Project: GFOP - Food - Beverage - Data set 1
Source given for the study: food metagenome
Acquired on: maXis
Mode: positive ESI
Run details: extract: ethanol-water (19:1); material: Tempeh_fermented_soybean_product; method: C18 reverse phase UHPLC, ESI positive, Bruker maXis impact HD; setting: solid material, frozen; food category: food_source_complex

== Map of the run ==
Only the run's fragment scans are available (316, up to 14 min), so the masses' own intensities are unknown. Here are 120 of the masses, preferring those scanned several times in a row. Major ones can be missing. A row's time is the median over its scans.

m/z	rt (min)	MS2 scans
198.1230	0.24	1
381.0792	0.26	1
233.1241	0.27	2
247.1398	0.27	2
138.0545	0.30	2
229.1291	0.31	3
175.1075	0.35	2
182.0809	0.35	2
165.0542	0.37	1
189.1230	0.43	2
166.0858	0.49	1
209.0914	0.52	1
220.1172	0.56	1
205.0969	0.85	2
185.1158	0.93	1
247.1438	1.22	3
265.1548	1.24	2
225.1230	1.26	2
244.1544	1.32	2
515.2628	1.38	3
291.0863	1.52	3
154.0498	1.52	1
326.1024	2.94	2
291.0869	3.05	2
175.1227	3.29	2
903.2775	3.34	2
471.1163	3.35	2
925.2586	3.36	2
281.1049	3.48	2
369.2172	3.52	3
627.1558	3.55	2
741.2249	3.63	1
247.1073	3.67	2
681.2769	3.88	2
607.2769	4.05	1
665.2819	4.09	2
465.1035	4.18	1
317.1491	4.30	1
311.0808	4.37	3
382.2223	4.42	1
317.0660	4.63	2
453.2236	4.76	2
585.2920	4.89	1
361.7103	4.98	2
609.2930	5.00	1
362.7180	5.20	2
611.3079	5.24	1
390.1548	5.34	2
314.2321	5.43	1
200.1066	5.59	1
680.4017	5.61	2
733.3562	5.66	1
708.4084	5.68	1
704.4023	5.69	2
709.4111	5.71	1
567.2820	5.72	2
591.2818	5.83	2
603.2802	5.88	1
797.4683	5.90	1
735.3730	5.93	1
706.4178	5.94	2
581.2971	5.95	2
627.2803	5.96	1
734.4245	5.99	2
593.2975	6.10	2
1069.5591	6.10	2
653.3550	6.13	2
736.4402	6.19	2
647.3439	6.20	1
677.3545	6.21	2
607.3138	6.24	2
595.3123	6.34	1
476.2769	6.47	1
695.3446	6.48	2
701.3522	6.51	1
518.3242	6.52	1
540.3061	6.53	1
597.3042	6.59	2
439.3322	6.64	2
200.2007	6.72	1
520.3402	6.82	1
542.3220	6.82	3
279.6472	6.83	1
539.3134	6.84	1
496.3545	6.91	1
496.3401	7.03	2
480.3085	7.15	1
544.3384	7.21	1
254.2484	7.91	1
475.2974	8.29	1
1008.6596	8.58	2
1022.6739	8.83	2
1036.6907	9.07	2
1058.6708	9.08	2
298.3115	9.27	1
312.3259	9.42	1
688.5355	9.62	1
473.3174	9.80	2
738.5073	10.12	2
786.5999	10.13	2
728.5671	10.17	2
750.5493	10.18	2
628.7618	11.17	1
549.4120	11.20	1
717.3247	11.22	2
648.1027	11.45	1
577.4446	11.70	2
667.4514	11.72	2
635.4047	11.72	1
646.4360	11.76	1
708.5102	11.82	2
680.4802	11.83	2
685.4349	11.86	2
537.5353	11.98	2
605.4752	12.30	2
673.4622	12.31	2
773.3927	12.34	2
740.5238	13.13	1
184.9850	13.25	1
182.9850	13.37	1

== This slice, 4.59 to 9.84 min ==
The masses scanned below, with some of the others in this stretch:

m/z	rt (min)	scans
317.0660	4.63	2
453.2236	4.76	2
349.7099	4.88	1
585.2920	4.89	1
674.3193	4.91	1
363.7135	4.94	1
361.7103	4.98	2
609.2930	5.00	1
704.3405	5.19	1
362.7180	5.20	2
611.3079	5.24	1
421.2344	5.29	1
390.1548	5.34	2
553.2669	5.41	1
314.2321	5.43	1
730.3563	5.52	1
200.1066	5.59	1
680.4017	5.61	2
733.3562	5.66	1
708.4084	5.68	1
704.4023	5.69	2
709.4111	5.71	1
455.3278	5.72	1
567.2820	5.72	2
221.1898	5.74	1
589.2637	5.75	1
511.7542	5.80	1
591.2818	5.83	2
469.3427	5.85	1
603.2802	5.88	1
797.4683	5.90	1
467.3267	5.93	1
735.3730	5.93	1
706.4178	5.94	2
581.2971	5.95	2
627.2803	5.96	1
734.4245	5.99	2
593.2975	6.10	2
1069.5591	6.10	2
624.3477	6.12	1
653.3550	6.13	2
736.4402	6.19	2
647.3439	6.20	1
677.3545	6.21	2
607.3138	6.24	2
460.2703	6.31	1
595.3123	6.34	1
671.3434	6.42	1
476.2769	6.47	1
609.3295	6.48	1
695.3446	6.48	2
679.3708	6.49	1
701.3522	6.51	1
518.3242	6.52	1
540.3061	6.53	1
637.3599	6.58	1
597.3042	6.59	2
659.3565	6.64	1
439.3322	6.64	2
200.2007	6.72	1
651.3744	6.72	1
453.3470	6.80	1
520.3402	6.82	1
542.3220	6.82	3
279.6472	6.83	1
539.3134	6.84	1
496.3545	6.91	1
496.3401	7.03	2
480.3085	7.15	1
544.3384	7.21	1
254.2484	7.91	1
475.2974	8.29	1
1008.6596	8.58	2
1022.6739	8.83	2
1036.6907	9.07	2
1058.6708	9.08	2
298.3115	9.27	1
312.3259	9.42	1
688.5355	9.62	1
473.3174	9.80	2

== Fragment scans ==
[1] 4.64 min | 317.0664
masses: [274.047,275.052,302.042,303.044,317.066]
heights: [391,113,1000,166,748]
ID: Ion formula C16H13O7+; adduct and structure open. Likely class: Flavonoids.

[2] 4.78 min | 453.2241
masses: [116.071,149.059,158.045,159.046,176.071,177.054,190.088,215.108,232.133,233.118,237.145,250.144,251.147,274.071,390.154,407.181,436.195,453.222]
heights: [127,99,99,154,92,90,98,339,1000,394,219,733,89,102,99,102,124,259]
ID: Losses from the precursor: NH3 to 436.195, C2H6O to 407.181, C8H13NO5 to 250.144. By mass alone: 116.071 C5H10NO2+.

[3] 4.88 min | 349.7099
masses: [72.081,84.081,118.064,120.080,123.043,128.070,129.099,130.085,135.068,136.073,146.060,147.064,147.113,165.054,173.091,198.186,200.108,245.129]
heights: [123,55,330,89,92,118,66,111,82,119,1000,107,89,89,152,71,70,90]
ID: By mass alone: 84.081 C5H10N+, 72.081 C4H10N+.

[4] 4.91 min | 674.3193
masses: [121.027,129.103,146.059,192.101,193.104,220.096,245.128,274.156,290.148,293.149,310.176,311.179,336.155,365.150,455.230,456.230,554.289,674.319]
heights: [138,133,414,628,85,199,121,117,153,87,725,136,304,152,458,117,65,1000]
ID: By mass alone: 129.103 C6H13N2O+.

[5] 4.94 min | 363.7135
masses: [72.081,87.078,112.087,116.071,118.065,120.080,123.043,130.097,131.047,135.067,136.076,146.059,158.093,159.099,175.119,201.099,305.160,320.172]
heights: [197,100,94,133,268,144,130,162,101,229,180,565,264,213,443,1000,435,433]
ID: By mass alone: 118.065 C8H8N+, 116.071 C5H10NO2+, 72.081 C4H10N+.

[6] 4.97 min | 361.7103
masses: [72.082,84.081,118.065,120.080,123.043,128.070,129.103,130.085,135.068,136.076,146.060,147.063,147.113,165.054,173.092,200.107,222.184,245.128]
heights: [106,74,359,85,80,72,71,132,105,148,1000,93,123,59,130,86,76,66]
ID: By mass alone: 129.103 C6H13N2O+, 118.065 C8H8N+, 84.081 C5H10N+, 72.082 C4H10N+.

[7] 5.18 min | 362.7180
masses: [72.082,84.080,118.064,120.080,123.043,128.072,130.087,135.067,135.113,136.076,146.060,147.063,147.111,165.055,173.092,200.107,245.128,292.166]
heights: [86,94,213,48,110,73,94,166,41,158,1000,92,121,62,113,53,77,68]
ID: By mass alone: 130.087 C6H12NO2+, 128.072 C6H10NO2+, 84.080 C5H10N+.

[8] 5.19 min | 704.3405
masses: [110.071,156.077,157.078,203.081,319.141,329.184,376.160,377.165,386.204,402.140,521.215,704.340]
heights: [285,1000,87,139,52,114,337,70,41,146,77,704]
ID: Unassigned.

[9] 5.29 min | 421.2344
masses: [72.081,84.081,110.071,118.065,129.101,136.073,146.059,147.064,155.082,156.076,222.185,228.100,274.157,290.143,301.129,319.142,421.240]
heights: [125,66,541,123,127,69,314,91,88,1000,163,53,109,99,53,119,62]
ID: By mass alone: 118.065 C8H8N+, 84.081 C5H10N+, 72.081 C4H10N+.

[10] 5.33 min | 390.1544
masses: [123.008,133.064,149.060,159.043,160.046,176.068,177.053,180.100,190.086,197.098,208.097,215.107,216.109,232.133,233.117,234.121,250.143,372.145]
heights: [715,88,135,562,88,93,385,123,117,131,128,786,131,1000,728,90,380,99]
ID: C20H24NO7+; most likely C20H23NO7 as [M+H]+. No structure assigned.
Ranked candidates for C20H23NO7 [M+H]+: AI-77-F, CC(C)CC(NC(=O)C(O)C1C=CC(=O)O1)C1Cc2cccc(O)c2C(=O)O1: 0.24; CC(C)CC(NC(=O)C=C1C=CC(=O)O1)C(O)Cc1cccc(O)c1C(=O)O (in silico): 0.03; other: 0.73
Annotated peaks: 133.064: C9H9O+; 149.060: C9H9O2+; 159.043: C10H7O2+; 177.053: C10H9O3+; 180.100: C10H14NO2+; 190.086: C11H12NO2+; 208.097: C11H14NO3+ (C9H10O4 lost); 215.107: C14H15O2+ (C6H9NO5 lost); 232.133: C14H18NO2+ (C6H6O5 lost); 233.117: C14H17O3+ (C6H7NO4 lost); 250.143: C14H20NO3+ (C6H4O4 lost); 372.145: C20H22NO6+ (H2O lost)

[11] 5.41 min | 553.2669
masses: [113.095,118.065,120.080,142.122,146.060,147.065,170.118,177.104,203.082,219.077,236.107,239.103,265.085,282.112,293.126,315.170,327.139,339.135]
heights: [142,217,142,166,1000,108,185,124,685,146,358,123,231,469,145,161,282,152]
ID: By mass alone: 170.118 C9H16NO2+, 118.065 C8H8N+.

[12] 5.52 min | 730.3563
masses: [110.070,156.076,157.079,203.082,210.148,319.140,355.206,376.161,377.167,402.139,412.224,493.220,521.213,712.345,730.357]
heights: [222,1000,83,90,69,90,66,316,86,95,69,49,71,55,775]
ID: Ranked ion formulas (unconfirmed): C37H52N3O12+ 0.16.

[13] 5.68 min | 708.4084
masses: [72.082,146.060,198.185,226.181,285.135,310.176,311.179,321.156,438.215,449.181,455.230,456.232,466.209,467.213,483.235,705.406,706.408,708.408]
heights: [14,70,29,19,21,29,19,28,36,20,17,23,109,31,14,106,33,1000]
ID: By mass alone: 72.082 C4H10N+.

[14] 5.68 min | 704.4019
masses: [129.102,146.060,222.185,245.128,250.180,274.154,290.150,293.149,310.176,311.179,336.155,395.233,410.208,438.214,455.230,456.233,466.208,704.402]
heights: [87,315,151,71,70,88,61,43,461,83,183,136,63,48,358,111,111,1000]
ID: Unassigned.

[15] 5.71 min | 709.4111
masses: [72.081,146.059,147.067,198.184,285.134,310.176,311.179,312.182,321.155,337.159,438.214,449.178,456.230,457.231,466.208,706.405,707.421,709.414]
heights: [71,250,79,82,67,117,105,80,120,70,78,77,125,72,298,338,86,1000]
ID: By mass alone: 72.081 C4H10N+.

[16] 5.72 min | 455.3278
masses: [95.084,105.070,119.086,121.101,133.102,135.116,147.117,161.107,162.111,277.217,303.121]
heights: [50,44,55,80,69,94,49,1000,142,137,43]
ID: Ranked ion formulas (unconfirmed): C28H43N2O3+ 0.22. By mass alone: 135.116 C10H15+, 133.102 C10H13+, 121.101 C9H13+, 119.086 C9H11+.

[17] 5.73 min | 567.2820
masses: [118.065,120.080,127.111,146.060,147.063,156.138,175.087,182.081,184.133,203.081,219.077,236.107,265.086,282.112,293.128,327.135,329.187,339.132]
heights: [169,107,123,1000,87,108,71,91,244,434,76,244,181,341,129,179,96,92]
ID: Best ion formula, uncertain: C30H39N4O7+.
Annotated peaks: 118.065: C8H8N+; 120.080: C8H10N+; 127.111: C8H15O+; 146.060: C9H8NO+; 156.138: C9H18NO+; 175.087: C10H11N2O+; 182.081: C9H12NO3+; 184.133: C10H18NO2+; 203.081: C11H11N2O2+; 219.077: C11H11N2O3+; 236.107: C16H14NO+; 265.086: C17H13O3+; 282.112: C17H16NO3+; 293.128: C18H17N2O2+; 339.132: C19H19N2O4+

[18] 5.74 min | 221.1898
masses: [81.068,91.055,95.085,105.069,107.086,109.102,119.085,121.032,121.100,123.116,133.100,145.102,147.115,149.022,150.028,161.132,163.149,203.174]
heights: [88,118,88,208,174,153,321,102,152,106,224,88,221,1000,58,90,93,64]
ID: C15H25O+; most likely C15H24O as [M+H]+. No structure assigned.
Annotated peaks: 81.068: C6H9+ (C9H16O lost); 91.055: C7H7+ (C8H18O lost); 95.085: C7H11+ (C8H14O lost); 105.069: C8H9+ (C7H16O lost); 107.086: C8H11+ (C7H14O lost); 109.102: C8H13+ (C7H12O lost); 119.085: C9H11+ (C6H14O lost); 121.100: C9H13+ (C6H12O lost); 123.116: C9H15+ (C6H10O lost); 133.100: C10H13+ (C5H12O lost); 147.115: C11H15+ (C4H10O lost); 161.132: C12H17+ (C3H8O lost); 163.149: C12H19+ (C3H6O lost)

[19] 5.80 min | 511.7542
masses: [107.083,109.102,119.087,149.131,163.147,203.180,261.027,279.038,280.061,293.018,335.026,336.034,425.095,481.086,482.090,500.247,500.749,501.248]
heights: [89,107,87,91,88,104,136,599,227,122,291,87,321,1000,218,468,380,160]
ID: By mass alone: 109.102 C8H13+.

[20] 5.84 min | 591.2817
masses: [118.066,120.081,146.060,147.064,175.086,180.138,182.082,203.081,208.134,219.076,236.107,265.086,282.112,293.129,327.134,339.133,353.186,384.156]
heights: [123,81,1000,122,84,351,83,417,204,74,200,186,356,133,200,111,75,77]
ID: Best ion formula, uncertain: C32H39N4O7+.
Annotated peaks: 118.066: C8H8N+; 120.081: C8H10N+; 146.060: C9H8NO+; 175.086: C10H11N2O+; 180.138: C11H18NO+; 182.082: C9H12NO3+; 203.081: C11H11N2O2+; 208.134: C12H18NO2+; 219.076: C11H11N2O3+; 236.107: C16H14NO+; 265.086: C17H13O3+; 282.112: C17H16NO3+; 293.129: C18H17N2O2+; 327.134: C18H19N2O4+; 339.133: C19H19N2O4+

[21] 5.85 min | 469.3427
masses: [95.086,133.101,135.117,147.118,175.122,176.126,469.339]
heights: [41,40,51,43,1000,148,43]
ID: Ranked ion formulas (unconfirmed): C29H45N2O3+ 0.45. By mass alone: 135.117 C10H15+.

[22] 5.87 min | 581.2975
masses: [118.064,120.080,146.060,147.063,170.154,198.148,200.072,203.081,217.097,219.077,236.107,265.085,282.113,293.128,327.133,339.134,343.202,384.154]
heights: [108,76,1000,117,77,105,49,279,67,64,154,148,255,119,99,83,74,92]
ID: Best ion formula, uncertain: C31H41N4O7+.
Annotated peaks: 118.064: C8H8N+; 120.080: C8H10N+; 146.060: C9H8NO+; 170.154: C10H20NO+; 198.148: C11H20NO2+; 200.072: C12H10NO2+; 203.081: C11H11N2O2+; 217.097: C12H13N2O2+; 219.077: C11H11N2O3+; 236.107: C16H14NO+; 265.085: C17H13O3+; 282.113: C17H16NO3+; 293.128: C18H17N2O2+; 327.133: C18H19N2O4+; 339.134: C19H19N2O4+; 343.202: C20H27N2O3+; 384.154: C20H22N3O5+ (C11H19NO2 lost)

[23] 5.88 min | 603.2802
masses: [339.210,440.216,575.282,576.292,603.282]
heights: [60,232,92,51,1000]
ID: Best ion formula, uncertain: C31H40N4NaO7+. This ion alone may not settle the call.
Annotated peaks: 575.282: C30H40N4NaO6+ (CO lost); 603.282: C31H40N4NaO7+ (precursor)

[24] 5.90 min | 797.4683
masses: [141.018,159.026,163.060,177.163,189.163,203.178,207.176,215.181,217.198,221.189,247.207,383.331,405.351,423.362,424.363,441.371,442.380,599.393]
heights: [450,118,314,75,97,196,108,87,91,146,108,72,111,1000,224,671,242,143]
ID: Tentatively Soyasaponin III, CC1(C)CC(O)C2(C)CCC3(C)C(=CCC4C5(C)CCC(OC6OC(C(=O)O)C(O)C(O)C6OC6OC(CO)C(O)C(O)C6O)C(C)(CO)C5CCC43C)C2C1 or a related isomer (C42H68O14, [M+H]+). This scan alone may not settle the call.
Annotated peaks: 141.018: C6H5O4+; 163.060: C6H11O5+; 177.163: C13H21+; 189.163: C14H21+; 203.178: C15H23+; 215.181: C16H23+; 221.189: C15H25O+; 247.207: C17H27O+; 383.331: C27H43O+; 405.351: C30H45+; 423.362: C30H47O+; 441.371: C30H49O2+; 599.393: C36H55O7+ (C6H14O7 lost)

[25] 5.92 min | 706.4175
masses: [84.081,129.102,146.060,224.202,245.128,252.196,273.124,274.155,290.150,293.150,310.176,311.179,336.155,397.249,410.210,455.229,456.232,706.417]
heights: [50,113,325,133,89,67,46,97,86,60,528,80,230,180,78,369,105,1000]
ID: By mass alone: 84.081 C5H10N+.

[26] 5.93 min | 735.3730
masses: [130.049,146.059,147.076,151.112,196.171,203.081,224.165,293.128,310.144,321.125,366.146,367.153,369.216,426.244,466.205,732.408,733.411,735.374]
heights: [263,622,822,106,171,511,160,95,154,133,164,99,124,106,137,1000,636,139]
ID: Best ion formula, uncertain: C42H55O11+. This scan alone may not settle the call. Some main peaks are unassigned, so the spectrum may be mixed.

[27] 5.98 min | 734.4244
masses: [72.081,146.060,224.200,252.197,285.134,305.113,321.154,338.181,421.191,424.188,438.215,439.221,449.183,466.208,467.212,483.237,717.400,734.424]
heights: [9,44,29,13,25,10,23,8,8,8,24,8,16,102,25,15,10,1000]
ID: Ranked ion formulas (unconfirmed): C43H60NO9+ 0.18. By mass alone: 72.081 C4H10N+.

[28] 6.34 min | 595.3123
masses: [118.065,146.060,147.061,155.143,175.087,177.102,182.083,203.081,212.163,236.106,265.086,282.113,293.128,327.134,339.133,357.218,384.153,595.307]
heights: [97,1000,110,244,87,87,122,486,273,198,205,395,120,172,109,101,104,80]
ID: By mass alone: 118.065 C8H8N+.

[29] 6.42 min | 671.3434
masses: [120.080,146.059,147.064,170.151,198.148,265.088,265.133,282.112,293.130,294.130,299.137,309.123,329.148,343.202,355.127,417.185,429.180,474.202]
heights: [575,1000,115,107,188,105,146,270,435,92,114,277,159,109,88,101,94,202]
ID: Ranked ion formulas (unconfirmed): C41H48N2NaO5+ 0.20.

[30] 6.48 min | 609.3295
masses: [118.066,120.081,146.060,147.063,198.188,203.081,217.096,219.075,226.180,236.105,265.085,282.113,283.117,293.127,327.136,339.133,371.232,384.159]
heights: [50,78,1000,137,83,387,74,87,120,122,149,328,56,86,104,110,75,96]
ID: By mass alone: 120.081 C8H10N+, 118.066 C8H8N+.

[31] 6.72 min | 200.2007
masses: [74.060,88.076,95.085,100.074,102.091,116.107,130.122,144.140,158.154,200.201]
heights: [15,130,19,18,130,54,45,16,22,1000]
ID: Tentatively Dodecanamide, CCCCCCCCCCCC(N)=O or a related isomer (C12H25NO, [M+H]+).
Annotated peaks: 74.060: C3H8NO+ (C9H18 lost); 88.076: C4H10NO+ (C8H16 lost); 95.085: C7H11+; 100.074: C5H10NO+ (C7H16 lost); 102.091: C5H12NO+ (C7H14 lost); 116.107: C6H14NO+ (C6H12 lost); 130.122: C7H16NO+ (C5H10 lost); 158.154: C9H20NO+ (C3H6 lost); 200.201: C12H26NO+ (precursor)

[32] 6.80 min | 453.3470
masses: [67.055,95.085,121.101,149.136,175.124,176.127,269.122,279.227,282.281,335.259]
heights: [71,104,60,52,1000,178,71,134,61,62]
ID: Best ion formula, uncertain: C29H45N2O2+.
Annotated peaks: 67.055: C5H7+; 95.085: C7H11+; 121.101: C9H13+; 175.124: C11H15N2+; 282.281: C18H36NO+ (C11H9NO lost)

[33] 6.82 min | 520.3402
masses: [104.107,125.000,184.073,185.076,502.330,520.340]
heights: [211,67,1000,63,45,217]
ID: LPC 18:2, C26H50NO7P, [M+H]+; lysophosphatidylcholine by its class-specific fragments.
Annotated peaks: 104.107: C5H14NO+; 125.000: C2H6O4P+; 184.073: C5H15NO4P+; 502.330: C26H49NO6P+ (H2O lost); 520.340: C26H51NO7P+ (precursor)

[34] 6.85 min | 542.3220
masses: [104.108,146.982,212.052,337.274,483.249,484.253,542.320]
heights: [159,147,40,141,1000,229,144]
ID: Elutes with scan 33, and together they fit one molecule, C26H50NO7P, as [M+H]+ there and [M+Na]+ here. That would make the ion C26H50NNaO7P+.
Annotated peaks: 104.108: C5H14NO+; 146.982: C2H5NaO4P+; 337.274: C21H37O3+; 483.249: C23H41NaO7P+ (C3H9N lost); 542.320: C26H50NNaO7P+ (precursor)

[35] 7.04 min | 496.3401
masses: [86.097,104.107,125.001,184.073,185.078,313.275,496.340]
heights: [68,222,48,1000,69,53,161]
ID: lysophosphatidylcholine; LPC 16:0; C24H50NO7P; [M+H]+.
Annotated peaks: 86.097: C5H12N+; 104.107: C5H14NO+; 125.001: C2H6O4P+; 184.073: C5H15NO4P+; 496.340: C24H51NO7P+ (precursor)

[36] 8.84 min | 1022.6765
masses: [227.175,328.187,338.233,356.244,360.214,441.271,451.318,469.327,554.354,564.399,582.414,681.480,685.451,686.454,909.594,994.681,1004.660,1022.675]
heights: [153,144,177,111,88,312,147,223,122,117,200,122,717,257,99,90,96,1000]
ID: Level 3: C52H91N7O13 | [M+H]+ | Surfactin B or isomer | CC(C)CCCCCCCCC1CC(=O)NC(CCC(=O)O)C(=O)NC(CC(C)C)C(=O)NC(CC(C)C)C(=O)NC(C(C)C)C(=O)NC(CC(=O)O)C(=O)NC(CC(C)C)C(=O)NC(CC(C)C)C(=O)O1 Chain, branch and double-bond positions are not determined.
Annotated peaks: 227.175: C12H23N2O2+; 994.681: C51H92N7O12+ (CO lost); 1004.660: C52H90N7O12+ (H2O lost); 1022.675: C52H92N7O13+ (precursor)

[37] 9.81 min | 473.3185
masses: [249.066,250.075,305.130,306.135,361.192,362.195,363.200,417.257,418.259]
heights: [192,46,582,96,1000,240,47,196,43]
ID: C29H46O3P+; most likely C29H45O3P as [M+H]+. No structure assigned. Likely class: Benzene and substituted derivatives.
Ranked candidates for C29H45O3P [M+H]+: CC(C)(C)c1ccc(OP(C)(=O)Oc2ccc(C(C)(C)C)cc2C(C)(C)C)c(C(C)(C)C)c1: 0.25; bis(2,4-ditert-butylphenyl) methyl phosphite, COP(Oc1ccc(C(C)(C)C)cc1C(C)(C)C)Oc1ccc(C(C)(C)C)cc1C(C)(C)C: 0.14; Cc1cc(C(C)(C)C)c(OP(O)Oc2ccc(C(C)(C)C)cc2C(C)(C)C)c(C(C)(C)C)c1: 0.11; other: 0.50
Annotated peaks: 249.066: C13H14O3P+; 305.130: C17H22O3P+ (C12H24 lost); 361.192: C21H30O3P+ (C8H16 lost); 417.257: C25H38O3P+ (C4H8 lost)

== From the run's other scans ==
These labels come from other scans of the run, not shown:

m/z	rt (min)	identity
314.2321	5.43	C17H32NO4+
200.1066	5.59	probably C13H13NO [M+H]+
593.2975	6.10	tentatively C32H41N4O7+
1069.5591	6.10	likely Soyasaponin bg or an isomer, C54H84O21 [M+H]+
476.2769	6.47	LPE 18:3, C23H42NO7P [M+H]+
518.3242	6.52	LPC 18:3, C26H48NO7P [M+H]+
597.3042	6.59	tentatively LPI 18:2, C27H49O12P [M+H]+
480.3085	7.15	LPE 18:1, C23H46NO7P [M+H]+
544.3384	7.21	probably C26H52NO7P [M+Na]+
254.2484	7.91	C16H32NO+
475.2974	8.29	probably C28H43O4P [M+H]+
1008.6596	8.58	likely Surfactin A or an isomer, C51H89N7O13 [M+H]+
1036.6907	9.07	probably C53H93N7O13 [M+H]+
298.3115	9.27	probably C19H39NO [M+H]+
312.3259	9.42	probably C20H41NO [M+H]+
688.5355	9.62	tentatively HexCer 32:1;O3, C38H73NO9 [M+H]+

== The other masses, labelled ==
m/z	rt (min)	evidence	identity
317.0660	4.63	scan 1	C16H13O7+
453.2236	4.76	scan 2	unlabelled
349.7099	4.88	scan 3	unlabelled
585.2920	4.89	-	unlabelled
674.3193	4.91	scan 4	unlabelled
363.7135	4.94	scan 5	unlabelled
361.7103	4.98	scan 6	unlabelled
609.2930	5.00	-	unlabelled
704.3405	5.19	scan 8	unlabelled
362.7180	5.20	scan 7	unlabelled
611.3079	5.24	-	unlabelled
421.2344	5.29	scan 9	unlabelled
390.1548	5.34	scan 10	probably C20H23NO7 [M+H]+
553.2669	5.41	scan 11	unlabelled
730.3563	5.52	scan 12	unlabelled
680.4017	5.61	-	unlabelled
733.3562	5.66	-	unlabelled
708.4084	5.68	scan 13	unlabelled
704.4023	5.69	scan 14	unlabelled
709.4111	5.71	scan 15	unlabelled
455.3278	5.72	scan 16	unlabelled
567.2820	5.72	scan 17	tentatively C30H39N4O7+
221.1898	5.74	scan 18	probably C15H24O [M+H]+
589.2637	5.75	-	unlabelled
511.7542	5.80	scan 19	unlabelled
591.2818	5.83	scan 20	tentatively C32H39N4O7+
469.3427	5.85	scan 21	unlabelled
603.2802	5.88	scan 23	tentatively C31H40N4NaO7+
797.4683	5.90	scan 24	tentatively Soyasaponin III or an isomer, C42H68O14 [M+H]+
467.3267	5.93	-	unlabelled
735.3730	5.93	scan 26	tentatively C42H55O11+ (the spectrum may be mixed)
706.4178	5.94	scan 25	unlabelled
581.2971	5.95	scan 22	tentatively C31H41N4O7+
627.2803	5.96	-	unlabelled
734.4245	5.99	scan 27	unlabelled
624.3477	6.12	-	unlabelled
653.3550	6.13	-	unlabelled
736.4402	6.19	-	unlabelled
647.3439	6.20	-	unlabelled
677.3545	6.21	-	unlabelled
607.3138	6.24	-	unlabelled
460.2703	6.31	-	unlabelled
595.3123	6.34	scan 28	unlabelled
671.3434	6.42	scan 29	unlabelled
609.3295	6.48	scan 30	unlabelled
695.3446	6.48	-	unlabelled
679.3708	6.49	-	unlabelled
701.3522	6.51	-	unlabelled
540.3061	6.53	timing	probably [M+Na]+ of the molecule that gives 518.3242 (LPC 18:3)
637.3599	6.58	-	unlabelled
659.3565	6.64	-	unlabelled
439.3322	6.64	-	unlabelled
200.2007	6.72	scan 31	tentatively Dodecanamide or an isomer, C12H25NO [M+H]+, usually a lab contaminant
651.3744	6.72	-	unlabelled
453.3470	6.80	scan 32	tentatively C29H45N2O2+
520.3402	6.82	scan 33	LPC 18:2, C26H50NO7P [M+H]+
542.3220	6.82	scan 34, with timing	probably [M+Na]+ of the molecule that gives 520.3402 (LPC 18:2)
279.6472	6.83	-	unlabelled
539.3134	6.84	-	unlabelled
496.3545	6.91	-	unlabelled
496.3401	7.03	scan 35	LPC 16:0, C24H50NO7P [M+H]+
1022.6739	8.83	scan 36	tentatively Surfactin B or an isomer, C52H91N7O13 [M+H]+
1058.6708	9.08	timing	probably [M+Na]+ of the molecule that gives 1036.6907 (C53H93N7O13)
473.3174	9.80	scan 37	probably C29H45O3P [M+H]+

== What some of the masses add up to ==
- At 6.52 min, 2 masses probably come from one molecule, LPC 18:3 (C26H48NO7P): 518.3242 [M+H]+ and 540.3061 [M+Na]+.
- At 6.82 min, 2 masses probably come from one molecule, LPC 18:2 (C26H50NO7P): 520.3402 [M+H]+ and 542.3220 [M+Na]+.
- At 9.07 min, 2 masses probably come from one molecule, C53H93N7O13: 1036.6907 [M+H]+ and 1058.6708 [M+Na]+.